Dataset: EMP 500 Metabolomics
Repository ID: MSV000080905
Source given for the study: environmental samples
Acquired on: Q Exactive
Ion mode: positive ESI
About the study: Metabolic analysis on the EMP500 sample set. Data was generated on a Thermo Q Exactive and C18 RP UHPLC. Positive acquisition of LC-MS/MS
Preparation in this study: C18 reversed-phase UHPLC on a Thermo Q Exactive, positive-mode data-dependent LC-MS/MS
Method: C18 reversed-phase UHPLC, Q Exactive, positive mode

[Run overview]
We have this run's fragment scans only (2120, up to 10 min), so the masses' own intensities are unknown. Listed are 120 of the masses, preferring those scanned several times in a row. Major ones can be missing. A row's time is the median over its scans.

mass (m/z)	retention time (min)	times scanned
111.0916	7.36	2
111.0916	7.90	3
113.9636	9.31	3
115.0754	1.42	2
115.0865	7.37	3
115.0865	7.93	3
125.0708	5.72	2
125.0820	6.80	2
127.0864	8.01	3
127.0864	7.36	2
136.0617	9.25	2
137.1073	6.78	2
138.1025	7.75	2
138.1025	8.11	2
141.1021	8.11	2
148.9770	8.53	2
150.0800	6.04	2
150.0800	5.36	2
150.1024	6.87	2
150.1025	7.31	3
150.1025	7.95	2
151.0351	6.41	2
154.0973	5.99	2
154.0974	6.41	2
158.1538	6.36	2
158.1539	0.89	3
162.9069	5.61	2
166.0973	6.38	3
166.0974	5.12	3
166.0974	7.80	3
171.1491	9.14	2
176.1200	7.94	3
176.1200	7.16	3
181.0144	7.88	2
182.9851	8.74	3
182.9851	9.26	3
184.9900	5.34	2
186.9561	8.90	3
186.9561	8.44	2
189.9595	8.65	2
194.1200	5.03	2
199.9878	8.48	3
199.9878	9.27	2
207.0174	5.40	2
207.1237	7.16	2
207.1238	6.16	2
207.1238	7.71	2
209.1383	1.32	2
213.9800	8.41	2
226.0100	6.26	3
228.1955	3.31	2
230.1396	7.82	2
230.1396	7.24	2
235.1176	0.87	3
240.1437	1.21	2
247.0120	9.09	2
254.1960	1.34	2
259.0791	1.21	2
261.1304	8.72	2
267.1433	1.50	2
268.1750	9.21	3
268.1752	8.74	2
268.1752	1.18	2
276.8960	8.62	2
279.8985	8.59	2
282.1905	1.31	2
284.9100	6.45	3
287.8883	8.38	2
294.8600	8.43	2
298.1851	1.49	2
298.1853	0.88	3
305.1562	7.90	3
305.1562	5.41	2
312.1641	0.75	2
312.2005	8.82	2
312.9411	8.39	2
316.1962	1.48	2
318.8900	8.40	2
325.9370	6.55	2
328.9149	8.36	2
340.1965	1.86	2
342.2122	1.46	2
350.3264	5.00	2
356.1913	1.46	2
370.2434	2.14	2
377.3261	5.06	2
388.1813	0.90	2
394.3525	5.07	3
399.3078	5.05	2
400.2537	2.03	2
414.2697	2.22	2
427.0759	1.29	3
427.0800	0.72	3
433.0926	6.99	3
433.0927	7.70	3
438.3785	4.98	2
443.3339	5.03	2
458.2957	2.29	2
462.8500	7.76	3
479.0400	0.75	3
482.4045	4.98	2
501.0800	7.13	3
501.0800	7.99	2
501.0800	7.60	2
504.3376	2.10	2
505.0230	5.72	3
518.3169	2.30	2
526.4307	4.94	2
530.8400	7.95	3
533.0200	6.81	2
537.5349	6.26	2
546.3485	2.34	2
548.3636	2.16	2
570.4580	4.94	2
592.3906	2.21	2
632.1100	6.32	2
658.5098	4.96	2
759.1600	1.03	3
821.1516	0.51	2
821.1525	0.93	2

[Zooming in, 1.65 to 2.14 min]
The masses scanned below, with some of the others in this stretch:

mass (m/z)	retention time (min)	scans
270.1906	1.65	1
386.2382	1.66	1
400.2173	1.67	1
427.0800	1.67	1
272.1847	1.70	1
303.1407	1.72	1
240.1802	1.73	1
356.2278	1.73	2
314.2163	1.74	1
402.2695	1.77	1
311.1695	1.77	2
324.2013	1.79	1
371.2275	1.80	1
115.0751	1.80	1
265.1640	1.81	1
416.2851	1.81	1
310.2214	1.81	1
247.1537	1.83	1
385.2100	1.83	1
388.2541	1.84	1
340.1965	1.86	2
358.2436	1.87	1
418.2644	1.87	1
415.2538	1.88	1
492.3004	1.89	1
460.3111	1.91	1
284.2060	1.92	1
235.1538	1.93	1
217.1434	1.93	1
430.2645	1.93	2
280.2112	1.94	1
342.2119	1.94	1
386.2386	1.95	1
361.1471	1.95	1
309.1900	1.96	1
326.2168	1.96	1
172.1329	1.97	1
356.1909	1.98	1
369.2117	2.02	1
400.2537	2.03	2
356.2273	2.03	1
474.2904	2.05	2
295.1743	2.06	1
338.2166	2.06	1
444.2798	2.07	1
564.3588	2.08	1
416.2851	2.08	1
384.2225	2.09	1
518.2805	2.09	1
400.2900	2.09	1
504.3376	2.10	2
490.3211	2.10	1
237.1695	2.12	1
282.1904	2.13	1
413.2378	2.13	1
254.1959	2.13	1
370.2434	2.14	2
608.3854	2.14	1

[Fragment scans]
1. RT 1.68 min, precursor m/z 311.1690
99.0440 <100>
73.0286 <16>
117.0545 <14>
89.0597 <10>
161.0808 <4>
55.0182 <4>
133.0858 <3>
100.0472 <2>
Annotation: Ion C13H27O8+, likely [M+H]+ of C13H26O8; structure open.
Chance of each structure for C13H26O8 [M+H]+:
O=C(O)CCOCCOCCOCCOCCOCCO 0.18
O=C(CCOCCOCCOCCOCCO)OCCO (in silico) 0.08
O=C(CCOCCOCCOCCO)OCCOCCO (in silico) 0.03
other 0.71
Fragment ions:
73.0286 C3H5O2+
89.0597 C4H9O2+
99.0440 C5H7O2+
117.0545 C5H9O3+ (C8H18O5 lost)

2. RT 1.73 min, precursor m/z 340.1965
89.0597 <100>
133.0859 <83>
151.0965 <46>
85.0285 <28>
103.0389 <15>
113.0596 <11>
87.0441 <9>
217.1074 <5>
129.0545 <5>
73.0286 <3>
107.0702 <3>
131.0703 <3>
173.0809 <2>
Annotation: Ion C14H30NO8+, likely [M+NH4]+ of C14H26O8; structure open.
Fragment ions:
85.0285 C4H5O2+
87.0441 C4H7O2+
89.0597 C4H9O2+
103.0389 C4H7O3+
113.0596 C6H9O2+
129.0545 C6H9O3+
151.0965 C6H15O4+ (C8H15NO4 lost)

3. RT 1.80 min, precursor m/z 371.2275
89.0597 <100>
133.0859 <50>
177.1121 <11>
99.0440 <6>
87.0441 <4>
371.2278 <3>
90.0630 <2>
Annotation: [M+H]+ of C16H34O9, probably Octaethylene glycol, OCCOCCOCCOCCOCCOCCOCCOCCO.
Chance of each structure for C16H34O9 [M+H]+:
Octaethylene glycol, OCCOCCOCCOCCOCCOCCOCCOCCO 0.73
other 0.27
Fragment ions:
89.0597 C4H9O2+ (piece *CCOCCO)
99.0440 C5H7O2+
177.1121 C8H17O4+ (piece *CCOCCOCCOCCO)
371.2278 C16H35O9+ precursor

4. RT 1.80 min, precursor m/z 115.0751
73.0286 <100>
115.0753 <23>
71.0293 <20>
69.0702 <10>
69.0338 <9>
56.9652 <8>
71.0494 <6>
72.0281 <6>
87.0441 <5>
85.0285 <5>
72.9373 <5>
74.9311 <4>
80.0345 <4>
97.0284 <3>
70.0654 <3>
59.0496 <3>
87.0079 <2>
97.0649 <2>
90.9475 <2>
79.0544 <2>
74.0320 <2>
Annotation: Composition C6H11O2+; not identified further. Possibly formed in the source.
Fragment ions:
69.0338 C4H5O+ (C2H6O lost)
69.0702 C5H9+ (CH2O2 lost)
71.0494 C4H7O+ (C2H4O lost)
73.0286 C3H5O2+ (C3H6 lost)
85.0285 C4H5O2+ (C2H6 lost)
87.0441 C4H7O2+ (C2H4 lost)
115.0753 C6H11O2+ precursor

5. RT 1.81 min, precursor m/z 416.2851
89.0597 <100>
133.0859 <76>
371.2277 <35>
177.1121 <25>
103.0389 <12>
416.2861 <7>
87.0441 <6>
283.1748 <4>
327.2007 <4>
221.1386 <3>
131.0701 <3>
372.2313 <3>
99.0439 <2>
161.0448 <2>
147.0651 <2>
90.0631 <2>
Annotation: Ion C18H42NO9+, likely [M+NH4]+ of C18H38O9; structure open.
Chance of each structure for C18H38O9 [M+NH4]+:
3,6,9,12,15,18,21,24-octaoxahexacosan-1-ol, CCOCCOCCOCCOCCOCCOCCOCCOCCO 0.41
other 0.59
Fragment ions:
87.0441 C4H7O2+
89.0597 C4H9O2+
103.0389 C4H7O3+
177.1121 C8H17O4+
371.2277 C16H35O9+ (C2H7N lost)
416.2861 C18H42NO9+ precursor

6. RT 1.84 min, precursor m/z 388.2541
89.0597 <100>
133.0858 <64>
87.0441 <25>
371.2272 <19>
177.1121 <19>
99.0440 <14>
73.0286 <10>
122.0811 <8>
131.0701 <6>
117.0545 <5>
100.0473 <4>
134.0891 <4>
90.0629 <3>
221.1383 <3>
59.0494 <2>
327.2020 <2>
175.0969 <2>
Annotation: [M+NH4]+ of C16H34O9, probably Octaethylene glycol, OCCOCCOCCOCCOCCOCCOCCOCCO. Class: Organooxygen compounds.
Chance of each structure for C16H34O9 [M+NH4]+:
Octaethylene glycol, OCCOCCOCCOCCOCCOCCOCCOCCO 0.76
other 0.24
Fragment ions:
73.0286 C3H5O2+
87.0441 C4H7O2+
89.0597 C4H9O2+ (piece *CCOCCO)
99.0440 C5H7O2+
117.0545 C5H9O3+
131.0701 C6H11O3+
177.1121 C8H17O4+ (piece *CCOCCOCCOCCO)
371.2272 C16H35O9+ (NH3 lost)

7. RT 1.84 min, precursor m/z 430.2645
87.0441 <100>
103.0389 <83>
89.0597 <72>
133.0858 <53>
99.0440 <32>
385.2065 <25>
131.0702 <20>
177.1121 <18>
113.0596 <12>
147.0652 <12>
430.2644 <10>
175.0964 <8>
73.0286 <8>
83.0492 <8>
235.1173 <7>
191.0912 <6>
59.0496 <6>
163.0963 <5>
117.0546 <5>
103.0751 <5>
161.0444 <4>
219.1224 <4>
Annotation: [M+NH4]+ of C18H36O10; best candidate, uncertain: CCOC(=O)COCCOCCOCCOCCOCCOCCOCCO. Class: Carboxylic acids and derivatives.
Chance of each structure for C18H36O10 [M+NH4]+:
CCOC(=O)COCCOCCOCCOCCOCCOCCOCCO 0.66
COC(=O)CCOCCOCCOCCOCCOCCOCCOCCO 0.05
other 0.29
Fragment ions:
59.0496 C3H7O+
73.0286 C3H5O2+
83.0492 C5H7O+
87.0441 C4H7O2+
89.0597 C4H9O2+
99.0440 C5H7O2+
103.0389 C4H7O3+
103.0751 C5H11O2+
113.0596 C6H9O2+
117.0546 C5H9O3+
131.0702 C6H11O3+
147.0652 C6H11O4+
161.0444 C6H9O5+
163.0963 C7H15O4+
175.0964 C8H15O4+
177.1121 C8H17O4+
191.0912 C8H15O5+
235.1173 C10H19O6+
385.2065 C16H33O10+ (C2H7N lost)
430.2644 C18H40NO10+ precursor

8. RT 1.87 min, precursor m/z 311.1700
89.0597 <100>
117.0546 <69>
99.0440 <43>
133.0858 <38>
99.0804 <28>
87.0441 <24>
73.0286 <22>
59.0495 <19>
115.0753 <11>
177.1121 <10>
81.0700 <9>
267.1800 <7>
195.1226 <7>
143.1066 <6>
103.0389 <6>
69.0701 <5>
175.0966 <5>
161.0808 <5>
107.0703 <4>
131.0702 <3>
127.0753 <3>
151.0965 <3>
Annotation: Ion C13H27O8+, likely [M+H]+ of C13H26O8; structure open.
Chance of each structure for C13H26O8 [M+H]+:
O=COCCOCCOCCOCCOCCOCCO 0.19
other 0.81
Fragment ions:
59.0495 C3H7O+
69.0701 C5H9+
73.0286 C3H5O2+
81.0700 C6H9+
87.0441 C4H7O2+
89.0597 C4H9O2+
99.0440 C5H7O2+
99.0804 C6H11O+
103.0389 C4H7O3+
107.0703 C4H11O3+
115.0753 C6H11O2+ (C7H16O6 lost)
117.0546 C5H9O3+ (C8H18O5 lost)
143.1066 C8H15O2+ (C5H12O6 lost)
161.0808 C7H13O4+ (C6H14O4 lost)
175.0966 C8H15O4+ (C5H12O4 lost)
177.1121 C8H17O4+ (C5H10O4 lost)
195.1226 C8H19O5+ (C5H8O3 lost)
267.1800 C12H27O6+ (CO2 lost)

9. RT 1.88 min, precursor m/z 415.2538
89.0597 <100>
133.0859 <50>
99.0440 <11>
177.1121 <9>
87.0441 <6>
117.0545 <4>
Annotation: C18H38O10, [M+H]+: Nonaethylene glycol or an isomer (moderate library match). OCCOCCOCCOCCOCCOCCOCCOCCOCCO.
Fragment ions:
87.0441 C4H7O2+
89.0597 C4H9O2+
177.1121 C8H17O4+

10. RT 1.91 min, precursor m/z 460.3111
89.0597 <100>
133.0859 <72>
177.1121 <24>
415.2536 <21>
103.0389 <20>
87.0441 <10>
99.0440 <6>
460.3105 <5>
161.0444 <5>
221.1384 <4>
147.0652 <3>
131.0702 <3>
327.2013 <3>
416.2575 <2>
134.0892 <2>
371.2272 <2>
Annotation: [M+NH4]+ of C20H42O10; best candidate, uncertain: PEG-10EO, CCOCCOCCOCCOCCOCCOCCOCCOCCOCCO.
Chance of each structure for C20H42O10 [M+NH4]+:
PEG-10EO, CCOCCOCCOCCOCCOCCOCCOCCOCCOCCO 0.54
other 0.46
Fragment ions:
87.0441 C4H7O2+
89.0597 C4H9O2+
99.0440 C5H7O2+
103.0389 C4H7O3+
161.0444 C6H9O5+
177.1121 C8H17O4+
221.1384 C10H21O5+
415.2536 C18H39O10+ (C2H7N lost)
460.3105 C20H46NO10+ precursor

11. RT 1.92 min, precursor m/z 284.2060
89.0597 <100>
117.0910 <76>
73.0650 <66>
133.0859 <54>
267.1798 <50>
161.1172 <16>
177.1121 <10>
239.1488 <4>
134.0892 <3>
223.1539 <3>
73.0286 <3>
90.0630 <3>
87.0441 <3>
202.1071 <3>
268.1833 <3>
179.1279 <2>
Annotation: [M+NH4]+ of C12H26O6; best candidate, uncertain: 3,6,9,12,15-Pentaoxaheptadecan-1-ol, CCOCCOCCOCCOCCOCCO. Class: Organooxygen compounds.
Chance of each structure for C12H26O6 [M+NH4]+:
3,6,9,12,15-Pentaoxaheptadecan-1-ol, CCOCCOCCOCCOCCOCCO 0.62
other 0.38
Fragment ions:
73.0650 C4H9O+
89.0597 C4H9O2+
117.0910 C6H13O2+
267.1798 C12H27O6+ (NH3 lost)

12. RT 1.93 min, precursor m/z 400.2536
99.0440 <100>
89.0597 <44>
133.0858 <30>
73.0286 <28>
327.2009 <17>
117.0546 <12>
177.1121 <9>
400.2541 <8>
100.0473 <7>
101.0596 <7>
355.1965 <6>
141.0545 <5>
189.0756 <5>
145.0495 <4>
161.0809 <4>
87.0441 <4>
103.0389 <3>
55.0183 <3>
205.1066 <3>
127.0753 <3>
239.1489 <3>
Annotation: [M+NH4]+ of C17H34O9; best candidate, uncertain: CCOC(=O)CCOCCOCCOCCOCCOCCOCCO.
Chance of each structure for C17H34O9 [M+NH4]+:
CCOC(=O)CCOCCOCCOCCOCCOCCOCCO 0.55
other 0.45
Fragment ions:
73.0286 C3H5O2+
89.0597 C4H9O2+
99.0440 C5H7O2+
101.0596 C5H9O2+
117.0546 C5H9O3+
141.0545 C7H9O3+
145.0495 C6H9O4+
161.0809 C7H13O4+
177.1121 C8H17O4+
189.0756 C8H13O5+
327.2009 C14H31O8+ (C3H7NO lost)
355.1965 C15H31O9+ (C2H7N lost)
400.2541 C17H38NO9+ precursor

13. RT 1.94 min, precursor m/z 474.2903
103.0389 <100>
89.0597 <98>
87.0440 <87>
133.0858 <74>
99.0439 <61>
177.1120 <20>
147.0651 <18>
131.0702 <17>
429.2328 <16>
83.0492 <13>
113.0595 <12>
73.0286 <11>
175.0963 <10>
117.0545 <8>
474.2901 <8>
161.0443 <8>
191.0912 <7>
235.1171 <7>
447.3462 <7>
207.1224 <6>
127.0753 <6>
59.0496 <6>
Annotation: Ion C20H44NO11+, likely [M+NH4]+ of C20H40O11; structure open.
Chance of each structure for C20H40O11 [M+NH4]+:
CCOC(=O)COCCOCCOCCOCCOCCOCCOCCOCCO (in silico) 0.19
other 0.81
Fragment ions:
59.0496 C3H7O+
73.0286 C3H5O2+
83.0492 C5H7O+
87.0440 C4H7O2+
89.0597 C4H9O2+
99.0439 C5H7O2+
103.0389 C4H7O3+
113.0595 C6H9O2+
117.0545 C5H9O3+
127.0753 C7H11O2+
131.0702 C6H11O3+
147.0651 C6H11O4+
161.0443 C6H9O5+
175.0963 C8H15O4+
177.1120 C8H17O4+
191.0912 C8H15O5+
207.1224 C9H19O5+
235.1171 C10H19O6+
429.2328 C18H37O11+ (C2H7N lost)
474.2901 C20H44NO11+ precursor

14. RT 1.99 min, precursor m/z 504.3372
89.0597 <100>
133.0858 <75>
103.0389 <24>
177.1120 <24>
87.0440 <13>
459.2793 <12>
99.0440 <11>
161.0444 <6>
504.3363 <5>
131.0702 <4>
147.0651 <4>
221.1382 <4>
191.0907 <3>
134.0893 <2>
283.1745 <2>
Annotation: Ion C22H50NO11+, likely [M+NH4]+ of C22H46O11; structure open.
Fragment ions:
87.0440 C4H7O2+
89.0597 C4H9O2+
99.0440 C5H7O2+
103.0389 C4H7O3+
131.0702 C6H11O3+
147.0651 C6H11O4+
161.0444 C6H9O5+
177.1120 C8H17O4+
459.2793 C20H43O11+ (C2H7N lost)
504.3363 C22H50NO11+ precursor

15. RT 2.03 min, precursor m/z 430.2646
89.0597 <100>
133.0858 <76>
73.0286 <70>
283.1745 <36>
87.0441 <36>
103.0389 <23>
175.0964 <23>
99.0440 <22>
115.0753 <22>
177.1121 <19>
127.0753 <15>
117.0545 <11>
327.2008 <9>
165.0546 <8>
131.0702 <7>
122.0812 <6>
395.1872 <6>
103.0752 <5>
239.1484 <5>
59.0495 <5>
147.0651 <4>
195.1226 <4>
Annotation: Ion C18H40NO10+, likely [M+NH4]+ of C18H36O10; structure open.
Chance of each structure for C18H36O10 [M+NH4]+:
COC(=O)CCOCCOCCOCCOCCOCCOCCOCCO 0.17
other 0.83
Fragment ions:
59.0495 C3H7O+
73.0286 C3H5O2+
87.0441 C4H7O2+
89.0597 C4H9O2+
99.0440 C5H7O2+
103.0389 C4H7O3+
103.0752 C5H11O2+
115.0753 C6H11O2+
117.0545 C5H9O3+
127.0753 C7H11O2+
131.0702 C6H11O3+
147.0651 C6H11O4+
165.0546 C9H9O3+
175.0964 C8H15O4+
177.1121 C8H17O4+
195.1226 C8H19O5+
239.1484 C10H23O6+ (C8H17NO4 lost)
283.1745 C12H27O7+ (C6H13NO3 lost)
327.2008 C14H31O8+ (C4H9NO2 lost)

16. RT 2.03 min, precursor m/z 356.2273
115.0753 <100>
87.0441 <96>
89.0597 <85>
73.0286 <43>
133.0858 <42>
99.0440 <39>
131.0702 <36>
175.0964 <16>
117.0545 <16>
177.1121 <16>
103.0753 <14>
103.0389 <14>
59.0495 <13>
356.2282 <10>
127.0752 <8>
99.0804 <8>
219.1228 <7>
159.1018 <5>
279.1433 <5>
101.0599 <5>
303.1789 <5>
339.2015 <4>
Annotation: Ion C15H34NO8+, likely [M+NH4]+ of C15H30O8; structure open.
Fragment ions:
59.0495 C3H7O+
73.0286 C3H5O2+
87.0441 C4H7O2+
89.0597 C4H9O2+
99.0440 C5H7O2+
99.0804 C6H11O+
101.0599 C5H9O2+
103.0389 C4H7O3+
103.0753 C5H11O2+
115.0753 C6H11O2+
117.0545 C5H9O3+
127.0752 C7H11O2+
131.0702 C6H11O3+
159.1018 C8H15O3+
175.0964 C8H15O4+
177.1121 C8H17O4+ (C7H17NO4 lost)
279.1433 C12H23O7+
303.1789 C15H27O6+ (2 H2O + NH3 lost)
339.2015 C15H31O8+ (NH3 lost)
356.2282 C15H34NO8+ precursor

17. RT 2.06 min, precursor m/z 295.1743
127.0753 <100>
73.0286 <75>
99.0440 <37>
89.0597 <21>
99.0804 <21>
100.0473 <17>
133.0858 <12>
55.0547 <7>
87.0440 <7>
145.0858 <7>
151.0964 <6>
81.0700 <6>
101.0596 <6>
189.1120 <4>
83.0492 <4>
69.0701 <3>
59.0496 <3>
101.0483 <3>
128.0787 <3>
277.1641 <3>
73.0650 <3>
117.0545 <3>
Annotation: Ion C13H27O7+, likely [M+H]+ of C13H26O7; structure open.
Fragment ions:
55.0547 C4H7+
73.0286 C3H5O2+
81.0700 C6H9+
83.0492 C5H7O+
87.0440 C4H7O2+
89.0597 C4H9O2+
99.0440 C5H7O2+
99.0804 C6H11O+ (C7H16O6 lost)
101.0596 C5H9O2+ (C8H18O5 lost)
127.0753 C7H11O2+
145.0858 C7H13O3+ (C6H14O4 lost)
151.0964 C6H15O4+ (C7H12O3 lost)
189.1120 C9H17O4+ (C4H10O3 lost)

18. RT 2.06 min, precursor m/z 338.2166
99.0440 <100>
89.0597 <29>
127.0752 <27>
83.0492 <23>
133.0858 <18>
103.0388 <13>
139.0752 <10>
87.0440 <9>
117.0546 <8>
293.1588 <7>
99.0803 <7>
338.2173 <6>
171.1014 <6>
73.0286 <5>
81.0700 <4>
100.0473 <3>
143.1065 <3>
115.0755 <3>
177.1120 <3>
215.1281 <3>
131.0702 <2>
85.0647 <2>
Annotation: Ion C15H32NO7+, likely [M+NH4]+ of C15H28O7; structure open.
Chance of each structure for C15H28O7 [M+NH4]+:
C#CCOCCOCCOCCOCCOCCOCCO 0.26
1,4,7,10,13,16-hexaoxacyclohenicosan-17-one, O=C1CCCCOCCOCCOCCOCCOCCO1 0.04
other 0.70
Fragment ions:
73.0286 C3H5O2+
81.0700 C6H9+
83.0492 C5H7O+
87.0440 C4H7O2+
89.0597 C4H9O2+
99.0440 C5H7O2+
99.0803 C6H11O+
103.0388 C4H7O3+
117.0546 C5H9O3+
127.0752 C7H11O2+
139.0752 C8H11O2+
171.1014 C9H15O3+
293.1588 C13H25O7+ (C2H7N lost)
338.2173 C15H32NO7+ precursor

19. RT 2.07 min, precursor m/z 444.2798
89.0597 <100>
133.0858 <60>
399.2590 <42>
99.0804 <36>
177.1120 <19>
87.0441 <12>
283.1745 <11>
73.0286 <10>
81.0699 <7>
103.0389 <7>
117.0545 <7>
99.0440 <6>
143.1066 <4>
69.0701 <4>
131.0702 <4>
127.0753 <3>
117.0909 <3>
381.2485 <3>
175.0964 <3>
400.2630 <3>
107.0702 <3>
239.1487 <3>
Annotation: Ion C19H42NO10+, likely [M+NH4]+ of C19H38O10; structure open.
Fragment ions:
73.0286 C3H5O2+
81.0699 C6H9+
87.0441 C4H7O2+
89.0597 C4H9O2+
99.0440 C5H7O2+
99.0804 C6H11O+
103.0389 C4H7O3+
117.0545 C5H9O3+
143.1066 C8H15O2+
177.1120 C8H17O4+
283.1745 C12H27O7+ (C7H15NO3 lost)
399.2590 C18H39O9+ (CH3NO lost)

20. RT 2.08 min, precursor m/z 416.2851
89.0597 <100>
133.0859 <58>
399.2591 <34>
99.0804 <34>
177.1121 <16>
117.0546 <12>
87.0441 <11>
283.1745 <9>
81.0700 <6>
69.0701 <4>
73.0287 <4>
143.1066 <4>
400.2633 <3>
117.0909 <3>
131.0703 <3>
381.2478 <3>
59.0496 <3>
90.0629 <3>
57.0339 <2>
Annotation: Ion C18H42NO9+, likely [M+NH4]+ of C18H38O9; structure open.
Fragment ions:
69.0701 C5H9+
73.0287 C3H5O2+
81.0700 C6H9+
87.0441 C4H7O2+
89.0597 C4H9O2+
99.0804 C6H11O+
117.0546 C5H9O3+
143.1066 C8H15O2+
177.1121 C8H17O4+
283.1745 C12H27O7+ (C6H15NO2 lost)
399.2591 C18H39O9+ (NH3 lost)

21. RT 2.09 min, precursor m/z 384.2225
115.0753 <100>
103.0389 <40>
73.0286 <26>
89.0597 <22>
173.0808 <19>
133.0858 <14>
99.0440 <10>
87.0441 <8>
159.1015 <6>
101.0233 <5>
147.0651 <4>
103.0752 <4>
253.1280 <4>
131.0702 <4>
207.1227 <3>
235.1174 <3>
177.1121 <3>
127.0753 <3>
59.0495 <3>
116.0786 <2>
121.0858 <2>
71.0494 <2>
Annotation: Ion C16H34NO9+, likely [M+NH4]+ of C16H30O9; structure open.
Fragment ions:
73.0286 C3H5O2+
87.0441 C4H7O2+
89.0597 C4H9O2+
99.0440 C5H7O2+
101.0233 C4H5O3+
103.0389 C4H7O3+
103.0752 C5H11O2+
115.0753 C6H11O2+
147.0651 C6H11O4+
159.1015 C8H15O3+
173.0808 C8H13O4+

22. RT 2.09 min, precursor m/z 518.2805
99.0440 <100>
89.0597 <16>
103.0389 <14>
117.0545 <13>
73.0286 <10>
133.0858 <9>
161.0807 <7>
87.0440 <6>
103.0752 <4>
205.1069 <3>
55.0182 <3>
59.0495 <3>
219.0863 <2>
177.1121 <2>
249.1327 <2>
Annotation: Ion C21H44NO13+, likely [M+NH4]+ of C21H40O13; structure open.
Fragment ions:
73.0286 C3H5O2+
87.0440 C4H7O2+
89.0597 C4H9O2+
99.0440 C5H7O2+
103.0389 C4H7O3+
117.0545 C5H9O3+
161.0807 C7H13O4+

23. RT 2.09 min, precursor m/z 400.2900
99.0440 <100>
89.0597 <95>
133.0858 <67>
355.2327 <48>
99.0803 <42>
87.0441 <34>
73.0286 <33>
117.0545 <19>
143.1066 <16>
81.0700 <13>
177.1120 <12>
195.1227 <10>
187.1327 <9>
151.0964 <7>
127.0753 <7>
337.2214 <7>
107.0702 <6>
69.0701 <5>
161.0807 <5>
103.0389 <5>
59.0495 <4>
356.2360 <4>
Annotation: Ion C18H42NO8+, likely [M+NH4]+ of C18H38O8; structure open.
Fragment ions:
59.0495 C3H7O+
69.0701 C5H9+
73.0286 C3H5O2+
81.0700 C6H9+
87.0441 C4H7O2+
89.0597 C4H9O2+
99.0440 C5H7O2+
99.0803 C6H11O+
103.0389 C4H7O3+
107.0702 C4H11O3+
117.0545 C5H9O3+
127.0753 C7H11O2+
143.1066 C8H15O2+
151.0964 C6H15O4+
161.0807 C7H13O4+
177.1120 C8H17O4+
187.1327 C10H19O3+
195.1227 C8H19O5+
337.2214 C16H33O7+
355.2327 C16H35O8+ (C2H7N lost)

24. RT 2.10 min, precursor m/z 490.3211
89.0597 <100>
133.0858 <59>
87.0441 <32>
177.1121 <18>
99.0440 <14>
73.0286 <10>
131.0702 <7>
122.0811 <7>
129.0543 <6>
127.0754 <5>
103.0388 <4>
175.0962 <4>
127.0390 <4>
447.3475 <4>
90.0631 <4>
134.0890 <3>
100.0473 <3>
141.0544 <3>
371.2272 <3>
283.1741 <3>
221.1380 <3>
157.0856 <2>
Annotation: Ion C21H48NO11+, likely [M+NH4]+ of C21H44O11; structure open.
Fragment ions:
73.0286 C3H5O2+
87.0441 C4H7O2+
89.0597 C4H9O2+
99.0440 C5H7O2+
103.0388 C4H7O3+
127.0390 C6H7O3+
127.0754 C7H11O2+
129.0543 C6H9O3+
131.0702 C6H11O3+
175.0962 C8H15O4+
177.1121 C8H17O4+

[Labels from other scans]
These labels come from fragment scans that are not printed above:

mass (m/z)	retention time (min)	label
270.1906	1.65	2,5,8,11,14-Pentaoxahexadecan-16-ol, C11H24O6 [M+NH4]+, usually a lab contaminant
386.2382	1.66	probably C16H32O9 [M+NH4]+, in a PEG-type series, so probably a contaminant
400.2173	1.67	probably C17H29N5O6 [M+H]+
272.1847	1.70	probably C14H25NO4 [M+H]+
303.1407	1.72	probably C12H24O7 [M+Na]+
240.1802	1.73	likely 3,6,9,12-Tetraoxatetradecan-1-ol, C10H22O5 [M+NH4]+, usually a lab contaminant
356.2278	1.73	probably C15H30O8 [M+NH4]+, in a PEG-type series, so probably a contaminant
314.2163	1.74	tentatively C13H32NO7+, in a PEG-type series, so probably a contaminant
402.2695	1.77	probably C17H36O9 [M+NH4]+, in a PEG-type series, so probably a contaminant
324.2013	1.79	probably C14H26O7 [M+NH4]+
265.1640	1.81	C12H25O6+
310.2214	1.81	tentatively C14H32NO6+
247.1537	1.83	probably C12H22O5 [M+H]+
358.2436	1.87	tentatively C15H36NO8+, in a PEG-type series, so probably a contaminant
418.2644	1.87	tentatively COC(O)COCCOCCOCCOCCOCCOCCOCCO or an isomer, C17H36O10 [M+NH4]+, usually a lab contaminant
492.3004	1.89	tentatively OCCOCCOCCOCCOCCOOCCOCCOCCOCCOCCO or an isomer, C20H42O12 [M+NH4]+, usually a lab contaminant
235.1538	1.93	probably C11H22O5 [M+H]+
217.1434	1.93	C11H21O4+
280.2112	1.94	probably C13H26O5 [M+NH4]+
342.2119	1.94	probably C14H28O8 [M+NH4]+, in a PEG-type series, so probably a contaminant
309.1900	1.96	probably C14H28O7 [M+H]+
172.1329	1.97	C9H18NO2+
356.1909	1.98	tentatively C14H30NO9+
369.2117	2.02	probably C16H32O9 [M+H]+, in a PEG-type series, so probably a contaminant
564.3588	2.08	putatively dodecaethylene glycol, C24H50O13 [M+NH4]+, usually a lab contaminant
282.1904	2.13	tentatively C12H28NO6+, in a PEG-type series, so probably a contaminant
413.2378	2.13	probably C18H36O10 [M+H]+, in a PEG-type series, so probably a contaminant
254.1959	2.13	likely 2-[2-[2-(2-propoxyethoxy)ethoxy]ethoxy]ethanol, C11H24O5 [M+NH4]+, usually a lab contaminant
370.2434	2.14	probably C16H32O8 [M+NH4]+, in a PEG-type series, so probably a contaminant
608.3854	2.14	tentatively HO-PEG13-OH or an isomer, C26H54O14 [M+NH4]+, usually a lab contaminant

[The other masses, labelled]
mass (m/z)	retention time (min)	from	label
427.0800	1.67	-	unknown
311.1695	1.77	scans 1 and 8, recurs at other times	probably C13H26O8 [M+H]+ (perhaps background, or a peak's tail)
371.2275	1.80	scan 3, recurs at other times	likely Octaethylene glycol, C16H34O9 [M+H]+, usually a lab contaminant (perhaps background, or a peak's tail)
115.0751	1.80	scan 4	C6H11O2+
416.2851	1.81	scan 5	probably C18H38O9 [M+NH4]+, in a PEG-type series, so probably a contaminant
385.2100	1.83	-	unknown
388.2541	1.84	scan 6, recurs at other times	likely Octaethylene glycol, C16H34O9 [M+NH4]+, usually a lab contaminant (perhaps background, or a peak's tail)
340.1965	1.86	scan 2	probably C14H26O8 [M+NH4]+, in a PEG-type series, so probably a contaminant
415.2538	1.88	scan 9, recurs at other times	tentatively Nonaethylene glycol or an isomer, C18H38O10 [M+H]+, usually a lab contaminant (perhaps background, or a peak's tail)
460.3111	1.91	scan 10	tentatively PEG-10EO, C20H42O10 [M+NH4]+, usually a lab contaminant
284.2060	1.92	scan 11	tentatively 3,6,9,12,15-Pentaoxaheptadecan-1-ol, C12H26O6 [M+NH4]+, usually a lab contaminant
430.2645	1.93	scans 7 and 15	tentatively CCOC(=O)COCCOCCOCCOCCOCCOCCOCCO, C18H36O10 [M+NH4]+, usually a lab contaminant
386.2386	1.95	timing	probably [M+NH4]+ of the molecule that gives 369.2117 (C16H32O9), in a PEG-type series, so probably a contaminant
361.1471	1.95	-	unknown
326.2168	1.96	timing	probably [M+NH4]+ of the molecule that gives 309.1900 (C14H28O7)
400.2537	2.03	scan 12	tentatively CCOC(=O)CCOCCOCCOCCOCCOCCOCCO, C17H34O9 [M+NH4]+, usually a lab contaminant
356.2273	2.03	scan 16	probably C15H30O8 [M+NH4]+, in a PEG-type series, so probably a contaminant
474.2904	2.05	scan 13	probably C20H40O11 [M+NH4]+, in a PEG-type series, so probably a contaminant
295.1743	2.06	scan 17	probably C13H26O7 [M+H]+
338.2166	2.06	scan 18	probably C15H28O7 [M+NH4]+
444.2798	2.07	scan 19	probably C19H38O10 [M+NH4]+, in a PEG-type series, so probably a contaminant
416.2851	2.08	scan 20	probably C18H38O9 [M+NH4]+, in a PEG-type series, so probably a contaminant
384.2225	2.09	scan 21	probably C16H30O9 [M+NH4]+, in a PEG-type series, so probably a contaminant
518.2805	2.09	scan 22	probably C21H40O13 [M+NH4]+
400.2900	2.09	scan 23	probably C18H38O8 [M+NH4]+, in a PEG-type series, so probably a contaminant
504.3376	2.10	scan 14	probably C22H46O11 [M+NH4]+, in a PEG-type series, so probably a contaminant
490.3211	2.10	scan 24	probably C21H44O11 [M+NH4]+, in a PEG-type series, so probably a contaminant
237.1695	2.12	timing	probably [M+H]+ of the molecule that gives 254.1959 (C11H24O5), usually a lab contaminant

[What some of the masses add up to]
- At 1.96 min, 2 masses probably come from one molecule, C14H28O7: 309.1900 [M+H]+ and 326.2168 [M+NH4]+.
- At 2.02 min, 2 masses probably come from one molecule, C16H32O9, in a PEG-type series, so probably a contaminant: 369.2117 [M+H]+ and 386.2386 [M+NH4]+.
- At 2.13 min, 2 masses probably come from one molecule, likely 2-[2-[2-(2-propoxyethoxy)ethoxy]ethoxy]ethanol (C11H24O5), usually a lab contaminant: 254.1959 [M+NH4]+ and 237.1695 [M+H]+.